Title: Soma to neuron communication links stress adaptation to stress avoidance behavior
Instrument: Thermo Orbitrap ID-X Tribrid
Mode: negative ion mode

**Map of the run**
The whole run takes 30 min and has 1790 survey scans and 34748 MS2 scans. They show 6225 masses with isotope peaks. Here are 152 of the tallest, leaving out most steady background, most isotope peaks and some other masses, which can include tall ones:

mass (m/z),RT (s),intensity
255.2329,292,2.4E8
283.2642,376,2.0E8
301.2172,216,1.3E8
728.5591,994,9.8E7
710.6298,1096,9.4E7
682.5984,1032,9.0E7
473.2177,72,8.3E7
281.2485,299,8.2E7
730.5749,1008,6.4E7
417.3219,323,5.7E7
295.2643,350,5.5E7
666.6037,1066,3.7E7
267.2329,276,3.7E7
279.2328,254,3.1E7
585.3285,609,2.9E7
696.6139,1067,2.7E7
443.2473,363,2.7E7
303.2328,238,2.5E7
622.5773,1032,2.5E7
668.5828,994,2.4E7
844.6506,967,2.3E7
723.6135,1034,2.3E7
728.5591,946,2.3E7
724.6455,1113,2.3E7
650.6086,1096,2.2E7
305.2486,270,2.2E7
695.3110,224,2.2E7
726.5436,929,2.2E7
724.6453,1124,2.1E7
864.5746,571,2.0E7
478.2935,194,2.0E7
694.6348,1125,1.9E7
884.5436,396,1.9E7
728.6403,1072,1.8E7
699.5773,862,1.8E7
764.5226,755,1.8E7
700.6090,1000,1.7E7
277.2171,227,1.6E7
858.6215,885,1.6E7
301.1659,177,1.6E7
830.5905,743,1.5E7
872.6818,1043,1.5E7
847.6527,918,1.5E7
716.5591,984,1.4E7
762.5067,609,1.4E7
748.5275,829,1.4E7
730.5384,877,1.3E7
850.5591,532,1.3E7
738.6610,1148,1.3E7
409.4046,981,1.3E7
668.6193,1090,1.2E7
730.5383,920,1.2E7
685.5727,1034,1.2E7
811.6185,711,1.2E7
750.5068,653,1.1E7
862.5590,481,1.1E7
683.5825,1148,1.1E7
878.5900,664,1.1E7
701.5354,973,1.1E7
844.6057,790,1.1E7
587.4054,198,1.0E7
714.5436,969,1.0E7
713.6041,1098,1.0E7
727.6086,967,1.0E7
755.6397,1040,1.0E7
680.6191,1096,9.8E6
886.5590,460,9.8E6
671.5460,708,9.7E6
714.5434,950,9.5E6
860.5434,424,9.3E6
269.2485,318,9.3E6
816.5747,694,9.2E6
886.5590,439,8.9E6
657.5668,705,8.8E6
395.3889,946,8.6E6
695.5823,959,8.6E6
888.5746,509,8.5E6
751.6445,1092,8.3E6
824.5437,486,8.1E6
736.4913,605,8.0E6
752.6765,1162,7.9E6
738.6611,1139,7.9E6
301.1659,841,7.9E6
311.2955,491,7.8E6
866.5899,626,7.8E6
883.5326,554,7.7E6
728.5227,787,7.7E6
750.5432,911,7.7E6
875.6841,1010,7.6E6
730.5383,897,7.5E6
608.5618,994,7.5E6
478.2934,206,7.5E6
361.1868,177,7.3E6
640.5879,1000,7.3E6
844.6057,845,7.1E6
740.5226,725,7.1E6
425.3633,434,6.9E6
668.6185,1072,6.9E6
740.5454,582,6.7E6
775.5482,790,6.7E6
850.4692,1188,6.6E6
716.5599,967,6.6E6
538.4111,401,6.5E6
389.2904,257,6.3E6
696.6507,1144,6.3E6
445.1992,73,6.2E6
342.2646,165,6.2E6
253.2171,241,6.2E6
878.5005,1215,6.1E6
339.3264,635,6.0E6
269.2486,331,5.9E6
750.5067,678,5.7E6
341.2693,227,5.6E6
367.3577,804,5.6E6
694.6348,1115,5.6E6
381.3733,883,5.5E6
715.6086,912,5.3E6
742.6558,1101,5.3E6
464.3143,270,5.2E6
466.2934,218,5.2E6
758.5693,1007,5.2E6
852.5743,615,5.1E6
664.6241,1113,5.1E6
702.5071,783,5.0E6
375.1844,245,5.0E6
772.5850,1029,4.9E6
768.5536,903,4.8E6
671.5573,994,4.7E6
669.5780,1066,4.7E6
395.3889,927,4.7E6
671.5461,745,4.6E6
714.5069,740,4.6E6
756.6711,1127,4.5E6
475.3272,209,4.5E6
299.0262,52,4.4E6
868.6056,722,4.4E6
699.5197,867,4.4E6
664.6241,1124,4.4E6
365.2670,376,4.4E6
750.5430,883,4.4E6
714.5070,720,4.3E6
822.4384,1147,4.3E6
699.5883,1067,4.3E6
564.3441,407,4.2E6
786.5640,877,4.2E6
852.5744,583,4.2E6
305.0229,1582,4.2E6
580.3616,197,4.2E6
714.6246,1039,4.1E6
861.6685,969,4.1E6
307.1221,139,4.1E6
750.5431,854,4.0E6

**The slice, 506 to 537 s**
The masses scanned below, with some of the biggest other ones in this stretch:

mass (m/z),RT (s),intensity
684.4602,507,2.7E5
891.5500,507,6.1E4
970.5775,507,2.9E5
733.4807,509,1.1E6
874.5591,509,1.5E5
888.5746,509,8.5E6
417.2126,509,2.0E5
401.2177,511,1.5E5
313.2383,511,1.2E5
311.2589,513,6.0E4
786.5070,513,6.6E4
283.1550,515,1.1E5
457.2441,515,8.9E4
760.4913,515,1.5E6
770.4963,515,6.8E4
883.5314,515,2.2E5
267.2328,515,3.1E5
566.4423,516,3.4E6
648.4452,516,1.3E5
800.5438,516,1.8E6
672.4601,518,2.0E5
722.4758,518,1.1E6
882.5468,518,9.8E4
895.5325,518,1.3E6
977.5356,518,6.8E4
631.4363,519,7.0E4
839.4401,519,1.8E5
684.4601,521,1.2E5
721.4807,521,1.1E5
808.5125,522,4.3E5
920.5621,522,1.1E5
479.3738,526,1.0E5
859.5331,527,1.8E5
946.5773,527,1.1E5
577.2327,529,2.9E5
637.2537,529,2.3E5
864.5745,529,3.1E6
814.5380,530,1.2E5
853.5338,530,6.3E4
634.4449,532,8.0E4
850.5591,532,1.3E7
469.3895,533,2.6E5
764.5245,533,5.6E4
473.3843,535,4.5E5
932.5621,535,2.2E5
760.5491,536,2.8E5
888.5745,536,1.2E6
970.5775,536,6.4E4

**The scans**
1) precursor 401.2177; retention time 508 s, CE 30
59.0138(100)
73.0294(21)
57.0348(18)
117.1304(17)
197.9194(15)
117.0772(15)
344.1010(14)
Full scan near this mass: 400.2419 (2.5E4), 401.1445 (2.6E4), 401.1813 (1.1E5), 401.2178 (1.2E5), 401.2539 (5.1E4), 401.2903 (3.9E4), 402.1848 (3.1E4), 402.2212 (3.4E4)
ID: The ion is C20H33O8-.
Assigned peaks:
  57.0348 C3H5O-
  59.0138 C2H3O2-
  73.0294 C3H5O2-

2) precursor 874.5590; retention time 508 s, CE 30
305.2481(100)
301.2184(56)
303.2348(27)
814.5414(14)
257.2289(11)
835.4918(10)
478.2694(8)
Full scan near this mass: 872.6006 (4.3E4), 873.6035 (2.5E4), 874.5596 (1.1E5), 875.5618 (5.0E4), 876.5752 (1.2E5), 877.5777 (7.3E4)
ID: The fragments point to phosphatidylcholine: PC 20:3_20:5, C48H80NO8P, [M+HCOO]-.
Assigned peaks:
  305.2481 C20H33O2-

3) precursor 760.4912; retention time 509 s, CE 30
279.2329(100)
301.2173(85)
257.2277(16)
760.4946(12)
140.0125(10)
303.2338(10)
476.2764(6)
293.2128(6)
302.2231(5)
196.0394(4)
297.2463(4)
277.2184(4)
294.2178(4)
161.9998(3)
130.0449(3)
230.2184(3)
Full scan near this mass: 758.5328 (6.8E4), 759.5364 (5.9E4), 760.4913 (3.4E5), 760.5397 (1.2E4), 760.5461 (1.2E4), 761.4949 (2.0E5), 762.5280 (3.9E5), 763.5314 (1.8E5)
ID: PE 18:2_20:5, C43H72NO8P, [M-H]-; phosphatidylethanolamine by its class-specific fragments. Double-bond positions are not determined.
Assigned peaks:
  140.0125 C2H7NO4P-
  257.2277 C19H29-
  279.2329 C18H31O2-
  293.2128 C18H29O3-
  301.2173 C20H29O2-
  303.2338 C20H31O2-
  760.4946 C43H71NO8P- precursor

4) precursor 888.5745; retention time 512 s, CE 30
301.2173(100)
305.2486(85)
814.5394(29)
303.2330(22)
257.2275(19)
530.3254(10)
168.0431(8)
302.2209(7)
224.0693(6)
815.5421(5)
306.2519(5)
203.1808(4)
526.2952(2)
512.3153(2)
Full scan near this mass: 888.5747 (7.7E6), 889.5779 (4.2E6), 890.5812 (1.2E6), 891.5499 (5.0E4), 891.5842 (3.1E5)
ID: [M+CH3COO]- of PC 20:3_20:5, C48H80NO8P (rule-based lipid annotation).
Assigned peaks:
  168.0431 C4H11NO4P-
  224.0693 C7H15NO5P-
  257.2275 C19H29-
  301.2173 C20H29O2-
  303.2330 C20H31O2-
  305.2486 C20H33O2-
  530.3254 C27H49NO7P-
  814.5394 C47H77NO8P- loss of C3H6O2

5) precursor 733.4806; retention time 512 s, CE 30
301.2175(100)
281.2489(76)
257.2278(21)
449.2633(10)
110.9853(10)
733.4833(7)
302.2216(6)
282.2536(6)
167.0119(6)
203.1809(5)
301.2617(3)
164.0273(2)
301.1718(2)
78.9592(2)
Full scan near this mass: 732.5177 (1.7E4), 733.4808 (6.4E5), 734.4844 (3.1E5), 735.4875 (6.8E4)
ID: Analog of PE 38:6; mass difference -29.0265, -CH3N. Ion C42H70O8P-, neutral C42H71O8P.
Assigned peaks:
  78.9592 O3P-
  110.9853 CH4O4P-
  167.0119 C4H8O5P-
  203.1809 C15H23-
  257.2278 C19H29-
  281.2489 C18H33O2-
  301.2175 C20H29O2-
  733.4833 C42H70O8P- precursor

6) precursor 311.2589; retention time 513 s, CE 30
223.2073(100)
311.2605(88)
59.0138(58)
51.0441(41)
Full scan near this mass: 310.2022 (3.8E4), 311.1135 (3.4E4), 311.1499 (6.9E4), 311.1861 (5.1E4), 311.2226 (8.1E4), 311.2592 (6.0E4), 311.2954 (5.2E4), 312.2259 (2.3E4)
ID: The ion is C19H35O3-.
Assigned peaks:
  59.0138 C2H3O2-
  223.2073 C15H27O- loss of C4H8O2
  311.2605 C19H35O3- precursor

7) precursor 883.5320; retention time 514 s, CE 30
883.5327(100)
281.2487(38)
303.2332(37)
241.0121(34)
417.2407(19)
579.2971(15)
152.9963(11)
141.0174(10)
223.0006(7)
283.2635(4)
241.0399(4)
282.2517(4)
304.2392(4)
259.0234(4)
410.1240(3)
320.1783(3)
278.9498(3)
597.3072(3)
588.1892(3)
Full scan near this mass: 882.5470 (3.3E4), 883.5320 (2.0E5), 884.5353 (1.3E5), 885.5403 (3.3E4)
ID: Fragments are those of a phosphatidylinositol. Mass fits PI 18:1_20:4, C47H81O13P, as [M-H]-.
Assigned peaks:
  152.9963 C3H6O5P-
  223.0006 C6H8O7P-
  241.0121 C6H10O8P-
  281.2487 C18H33O2-
  283.2635 C18H35O2-
  303.2332 C20H31O2-
  417.2407 C21H38O6P-
  883.5327 C47H80O13P- precursor

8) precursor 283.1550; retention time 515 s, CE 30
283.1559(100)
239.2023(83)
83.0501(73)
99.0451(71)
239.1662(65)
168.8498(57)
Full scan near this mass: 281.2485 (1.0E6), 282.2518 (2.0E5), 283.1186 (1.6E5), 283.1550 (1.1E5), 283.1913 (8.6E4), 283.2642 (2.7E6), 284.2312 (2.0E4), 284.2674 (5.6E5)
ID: The ion is C15H23O5-. A better scan would help confirm this. The spectrum may be mixed.

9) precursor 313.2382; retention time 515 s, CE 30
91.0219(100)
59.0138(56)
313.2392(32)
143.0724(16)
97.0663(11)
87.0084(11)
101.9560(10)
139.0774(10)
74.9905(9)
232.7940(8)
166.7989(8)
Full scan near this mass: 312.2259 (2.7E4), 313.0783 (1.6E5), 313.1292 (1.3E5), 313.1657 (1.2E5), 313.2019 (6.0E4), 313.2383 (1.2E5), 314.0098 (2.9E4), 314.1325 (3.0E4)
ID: The ion is C18H33O4-. A better scan would help confirm this. The spectrum may be mixed.

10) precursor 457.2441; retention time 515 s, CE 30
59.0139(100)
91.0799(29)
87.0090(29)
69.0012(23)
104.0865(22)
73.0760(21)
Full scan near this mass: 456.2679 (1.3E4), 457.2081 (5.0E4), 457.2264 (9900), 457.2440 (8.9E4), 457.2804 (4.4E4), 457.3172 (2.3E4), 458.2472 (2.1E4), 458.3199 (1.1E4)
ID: Ion formula probably C23H37O9-. A better scan would help confirm this. The spectrum may be mixed.
Assigned peaks:
  59.0139 C2H3O2-
  87.0090 C3H3O3-

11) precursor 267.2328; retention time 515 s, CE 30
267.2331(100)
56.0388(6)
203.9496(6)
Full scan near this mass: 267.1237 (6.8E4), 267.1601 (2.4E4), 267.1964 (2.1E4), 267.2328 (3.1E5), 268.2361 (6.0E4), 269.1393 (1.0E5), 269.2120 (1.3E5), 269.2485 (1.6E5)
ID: The ion is C17H31O2-. A better scan would help confirm this.

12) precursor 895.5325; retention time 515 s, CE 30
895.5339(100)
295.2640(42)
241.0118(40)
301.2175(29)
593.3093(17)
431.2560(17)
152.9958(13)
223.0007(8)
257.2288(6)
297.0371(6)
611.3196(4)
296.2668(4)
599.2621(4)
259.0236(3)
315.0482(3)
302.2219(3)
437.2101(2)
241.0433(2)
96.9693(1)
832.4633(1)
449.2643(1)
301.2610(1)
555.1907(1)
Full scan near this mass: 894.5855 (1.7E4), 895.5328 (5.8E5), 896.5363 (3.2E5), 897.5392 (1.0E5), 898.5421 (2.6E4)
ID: The fragments point to phosphatidylinositol: PI 19:1_20:5, C48H81O13P, [M-H]-.
Assigned peaks:
  152.9958 C3H6O5P-
  223.0007 C6H8O7P-
  241.0118 C6H10O8P-
  295.2640 C19H35O2-
  297.0371 C9H14O9P-
  301.2175 C20H29O2-
  315.0482 C9H16O10P-
  431.2560 C22H40O6P-
  437.2101 C23H34O6P-
  593.3093 C28H50O11P-
  599.2621 C29H44O11P-
  611.3196 C28H52O12P-
  895.5339 C48H80O13P- precursor

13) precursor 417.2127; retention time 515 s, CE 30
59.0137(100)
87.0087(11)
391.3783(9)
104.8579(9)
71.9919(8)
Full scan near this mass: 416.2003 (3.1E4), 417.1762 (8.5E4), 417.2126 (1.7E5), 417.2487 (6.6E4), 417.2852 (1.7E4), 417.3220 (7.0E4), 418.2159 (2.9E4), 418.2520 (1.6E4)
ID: The ion is C20H33O9-. A better scan would help confirm this. The spectrum may be mixed.
Assigned peaks:
  59.0137 C2H3O2-
  87.0087 C3H3O3-

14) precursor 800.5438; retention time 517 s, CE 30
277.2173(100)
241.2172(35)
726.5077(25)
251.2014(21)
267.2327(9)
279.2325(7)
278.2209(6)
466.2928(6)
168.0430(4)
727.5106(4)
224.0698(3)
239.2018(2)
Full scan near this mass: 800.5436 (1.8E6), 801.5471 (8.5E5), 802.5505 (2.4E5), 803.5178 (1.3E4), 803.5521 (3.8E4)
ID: The fragments point to phosphatidylcholine: PC 15:0_18:3, C41H76NO8P, [M+CH3COO]-.
Assigned peaks:
  168.0430 C4H11NO4P-
  241.2172 C15H29O2-
  251.2014 C16H27O2-
  267.2327 C17H31O2-
  277.2173 C18H29O2-
  279.2325 C18H31O2-
  466.2928 C22H45NO7P-
  726.5077 C40H73NO8P- loss of C3H6O2

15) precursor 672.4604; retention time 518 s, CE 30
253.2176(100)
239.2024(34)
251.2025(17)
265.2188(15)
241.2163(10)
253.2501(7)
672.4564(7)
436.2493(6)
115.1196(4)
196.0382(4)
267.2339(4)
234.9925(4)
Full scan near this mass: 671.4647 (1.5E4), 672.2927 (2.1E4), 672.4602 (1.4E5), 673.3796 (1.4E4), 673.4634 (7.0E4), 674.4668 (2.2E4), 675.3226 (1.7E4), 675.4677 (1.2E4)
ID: The fragments point to phosphatidylethanolamine: PE 15:1_16:1, C36H68NO8P, [M-H]-. Double-bond positions are not determined.
Assigned peaks:
  196.0382 C5H11NO5P-
  239.2024 C15H27O2-
  241.2163 C15H29O2-
  251.2025 C16H27O2-
  253.2176 C16H29O2-
  672.4564 C36H67NO8P- precursor

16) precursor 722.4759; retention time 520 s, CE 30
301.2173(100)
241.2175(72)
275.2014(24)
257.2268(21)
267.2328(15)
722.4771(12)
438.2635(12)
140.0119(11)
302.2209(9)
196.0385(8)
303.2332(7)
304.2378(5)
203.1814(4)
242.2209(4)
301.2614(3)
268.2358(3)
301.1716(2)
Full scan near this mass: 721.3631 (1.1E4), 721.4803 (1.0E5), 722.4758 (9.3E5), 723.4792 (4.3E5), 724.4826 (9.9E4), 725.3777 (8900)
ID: phosphatidylethanolamine; PE 15:0_20:5; C40H70NO8P; [M-H]-.
Assigned peaks:
  140.0119 C2H7NO4P-
  196.0385 C5H11NO5P-
  203.1814 C15H23-
  241.2175 C15H29O2-
  257.2268 C19H29-
  267.2328 C17H31O2-
  275.2014 C18H27O2-
  301.2173 C20H29O2-
  303.2332 C20H31O2-
  438.2635 C20H41NO7P-
  722.4771 C40H69NO8P- precursor

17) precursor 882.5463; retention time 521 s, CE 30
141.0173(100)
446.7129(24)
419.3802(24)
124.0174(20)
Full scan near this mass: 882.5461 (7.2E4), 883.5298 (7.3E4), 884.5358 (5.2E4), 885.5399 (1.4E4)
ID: Ion formula probably C47H81NO12P-. This ion alone may not settle the call. Some main peaks are unassigned, so the spectrum may be mixed.

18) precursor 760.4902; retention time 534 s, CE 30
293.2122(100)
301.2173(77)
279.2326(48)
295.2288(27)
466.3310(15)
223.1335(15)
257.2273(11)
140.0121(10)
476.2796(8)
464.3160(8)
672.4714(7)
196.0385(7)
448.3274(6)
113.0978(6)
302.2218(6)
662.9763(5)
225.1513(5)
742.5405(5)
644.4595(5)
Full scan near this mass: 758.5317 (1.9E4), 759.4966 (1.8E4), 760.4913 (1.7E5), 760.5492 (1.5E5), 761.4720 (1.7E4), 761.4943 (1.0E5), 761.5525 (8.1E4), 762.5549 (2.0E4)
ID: Lipid: PE 18:2_20:5 (C43H72NO8P, [M-H]-).
Assigned peaks:
  113.0978 C7H13O-
  140.0121 C2H7NO4P-
  196.0385 C5H11NO5P-
  223.1335 C13H19O3-
  257.2273 C19H29-
  279.2326 C18H31O2-
  293.2122 C18H29O3-
  301.2173 C20H29O2-
  464.3160 C30H42NO3-
  466.3310 C23H49NO6P-

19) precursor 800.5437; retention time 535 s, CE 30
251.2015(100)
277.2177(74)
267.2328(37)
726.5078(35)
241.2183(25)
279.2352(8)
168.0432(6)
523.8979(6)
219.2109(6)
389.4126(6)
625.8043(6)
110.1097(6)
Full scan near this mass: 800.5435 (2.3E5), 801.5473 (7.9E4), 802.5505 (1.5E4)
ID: PC 33:3, C41H76NO8P, [M+CH3COO]-; phosphatidylcholine by its class-specific fragments.
Assigned peaks:
  168.0432 C4H11NO4P-
  219.2109 C16H27-
  251.2015 C16H27O2-
  267.2328 C17H31O2-
  277.2177 C18H29O2-
  726.5078 C40H73NO8P- loss of C3H6O2

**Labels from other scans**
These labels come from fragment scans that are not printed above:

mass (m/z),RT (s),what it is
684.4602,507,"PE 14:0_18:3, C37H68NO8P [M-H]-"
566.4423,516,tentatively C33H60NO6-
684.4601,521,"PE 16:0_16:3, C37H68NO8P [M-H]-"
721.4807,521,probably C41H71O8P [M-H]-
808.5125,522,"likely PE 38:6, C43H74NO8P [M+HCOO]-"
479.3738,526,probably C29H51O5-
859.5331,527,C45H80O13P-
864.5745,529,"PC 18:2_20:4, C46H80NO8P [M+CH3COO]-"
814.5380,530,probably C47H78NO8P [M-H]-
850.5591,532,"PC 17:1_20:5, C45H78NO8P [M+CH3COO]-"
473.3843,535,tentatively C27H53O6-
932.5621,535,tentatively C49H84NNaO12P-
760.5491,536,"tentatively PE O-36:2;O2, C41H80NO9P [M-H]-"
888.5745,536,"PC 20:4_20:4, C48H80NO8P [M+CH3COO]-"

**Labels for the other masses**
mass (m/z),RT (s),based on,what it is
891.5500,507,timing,probably [M+NO3]- of the molecule that gives 888.5746 (PC 20:3_20:5)
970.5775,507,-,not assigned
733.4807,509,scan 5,C42H70O8P-
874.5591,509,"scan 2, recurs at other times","PC 20:3_20:5, C48H80NO8P [M+HCOO]- (perhaps background, or a peak's tail)"
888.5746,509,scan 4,"PC 20:3_20:5, C48H80NO8P [M+CH3COO]-"
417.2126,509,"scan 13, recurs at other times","probably C20H33O9- (the spectrum may be mixed) (perhaps background, or a peak's tail)"
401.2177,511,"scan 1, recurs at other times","C20H33O8- (perhaps background, or a peak's tail)"
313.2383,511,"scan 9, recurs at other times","probably C18H33O4- (the spectrum may be mixed) (perhaps background, or a peak's tail)"
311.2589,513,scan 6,C19H35O3-
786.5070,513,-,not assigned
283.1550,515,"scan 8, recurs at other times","probably C15H23O5- (the spectrum may be mixed) (perhaps background, or a peak's tail)"
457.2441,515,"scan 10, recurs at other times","tentatively C23H37O9- (the spectrum may be mixed) (perhaps background, or a peak's tail)"
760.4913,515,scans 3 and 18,"PE 18:2_20:5, C43H72NO8P [M-H]-"
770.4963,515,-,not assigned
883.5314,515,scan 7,"PI 18:1_20:4, C47H81O13P [M-H]-"
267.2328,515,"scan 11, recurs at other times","probably C17H31O2- (perhaps background, or a peak's tail)"
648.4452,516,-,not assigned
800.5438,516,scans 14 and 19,"PC 15:0_18:3, C41H76NO8P [M+CH3COO]-"
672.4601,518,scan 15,"PE 15:1_16:1, C36H68NO8P [M-H]-"
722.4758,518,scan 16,"PE 15:0_20:5, C40H70NO8P [M-H]-"
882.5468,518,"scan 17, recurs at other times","tentatively C47H81NO12P- (the spectrum may be mixed) (perhaps background, or a peak's tail)"
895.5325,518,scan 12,"PI 19:1_20:5, C48H81O13P [M-H]-"
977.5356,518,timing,probably [M-H+CH3COONa]- of the molecule that gives 895.5325 (PI 19:1_20:5)
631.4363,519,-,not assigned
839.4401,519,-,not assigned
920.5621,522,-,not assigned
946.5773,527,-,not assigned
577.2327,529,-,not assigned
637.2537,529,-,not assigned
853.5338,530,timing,probably [M+NO3]- of the molecule that gives 850.5591 (PC 17:1_20:5)
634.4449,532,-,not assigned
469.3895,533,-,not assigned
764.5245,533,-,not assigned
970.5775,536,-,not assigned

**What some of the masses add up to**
- At 509 s, 2 masses probably come from one molecule, PC 20:3_20:5 (C48H80NO8P): 888.5746 [M+CH3COO]- and 891.5500 [M+NO3]-.
- At 518 s, 2 masses probably come from one molecule, PI 19:1_20:5 (C48H81O13P): 895.5325 [M-H]- and 977.5356 [M-H+CH3COONa]-.
- At 532 s, 2 masses probably come from one molecule, PC 17:1_20:5 (C45H78NO8P): 850.5591 [M+CH3COO]- and 853.5338 [M+NO3]-.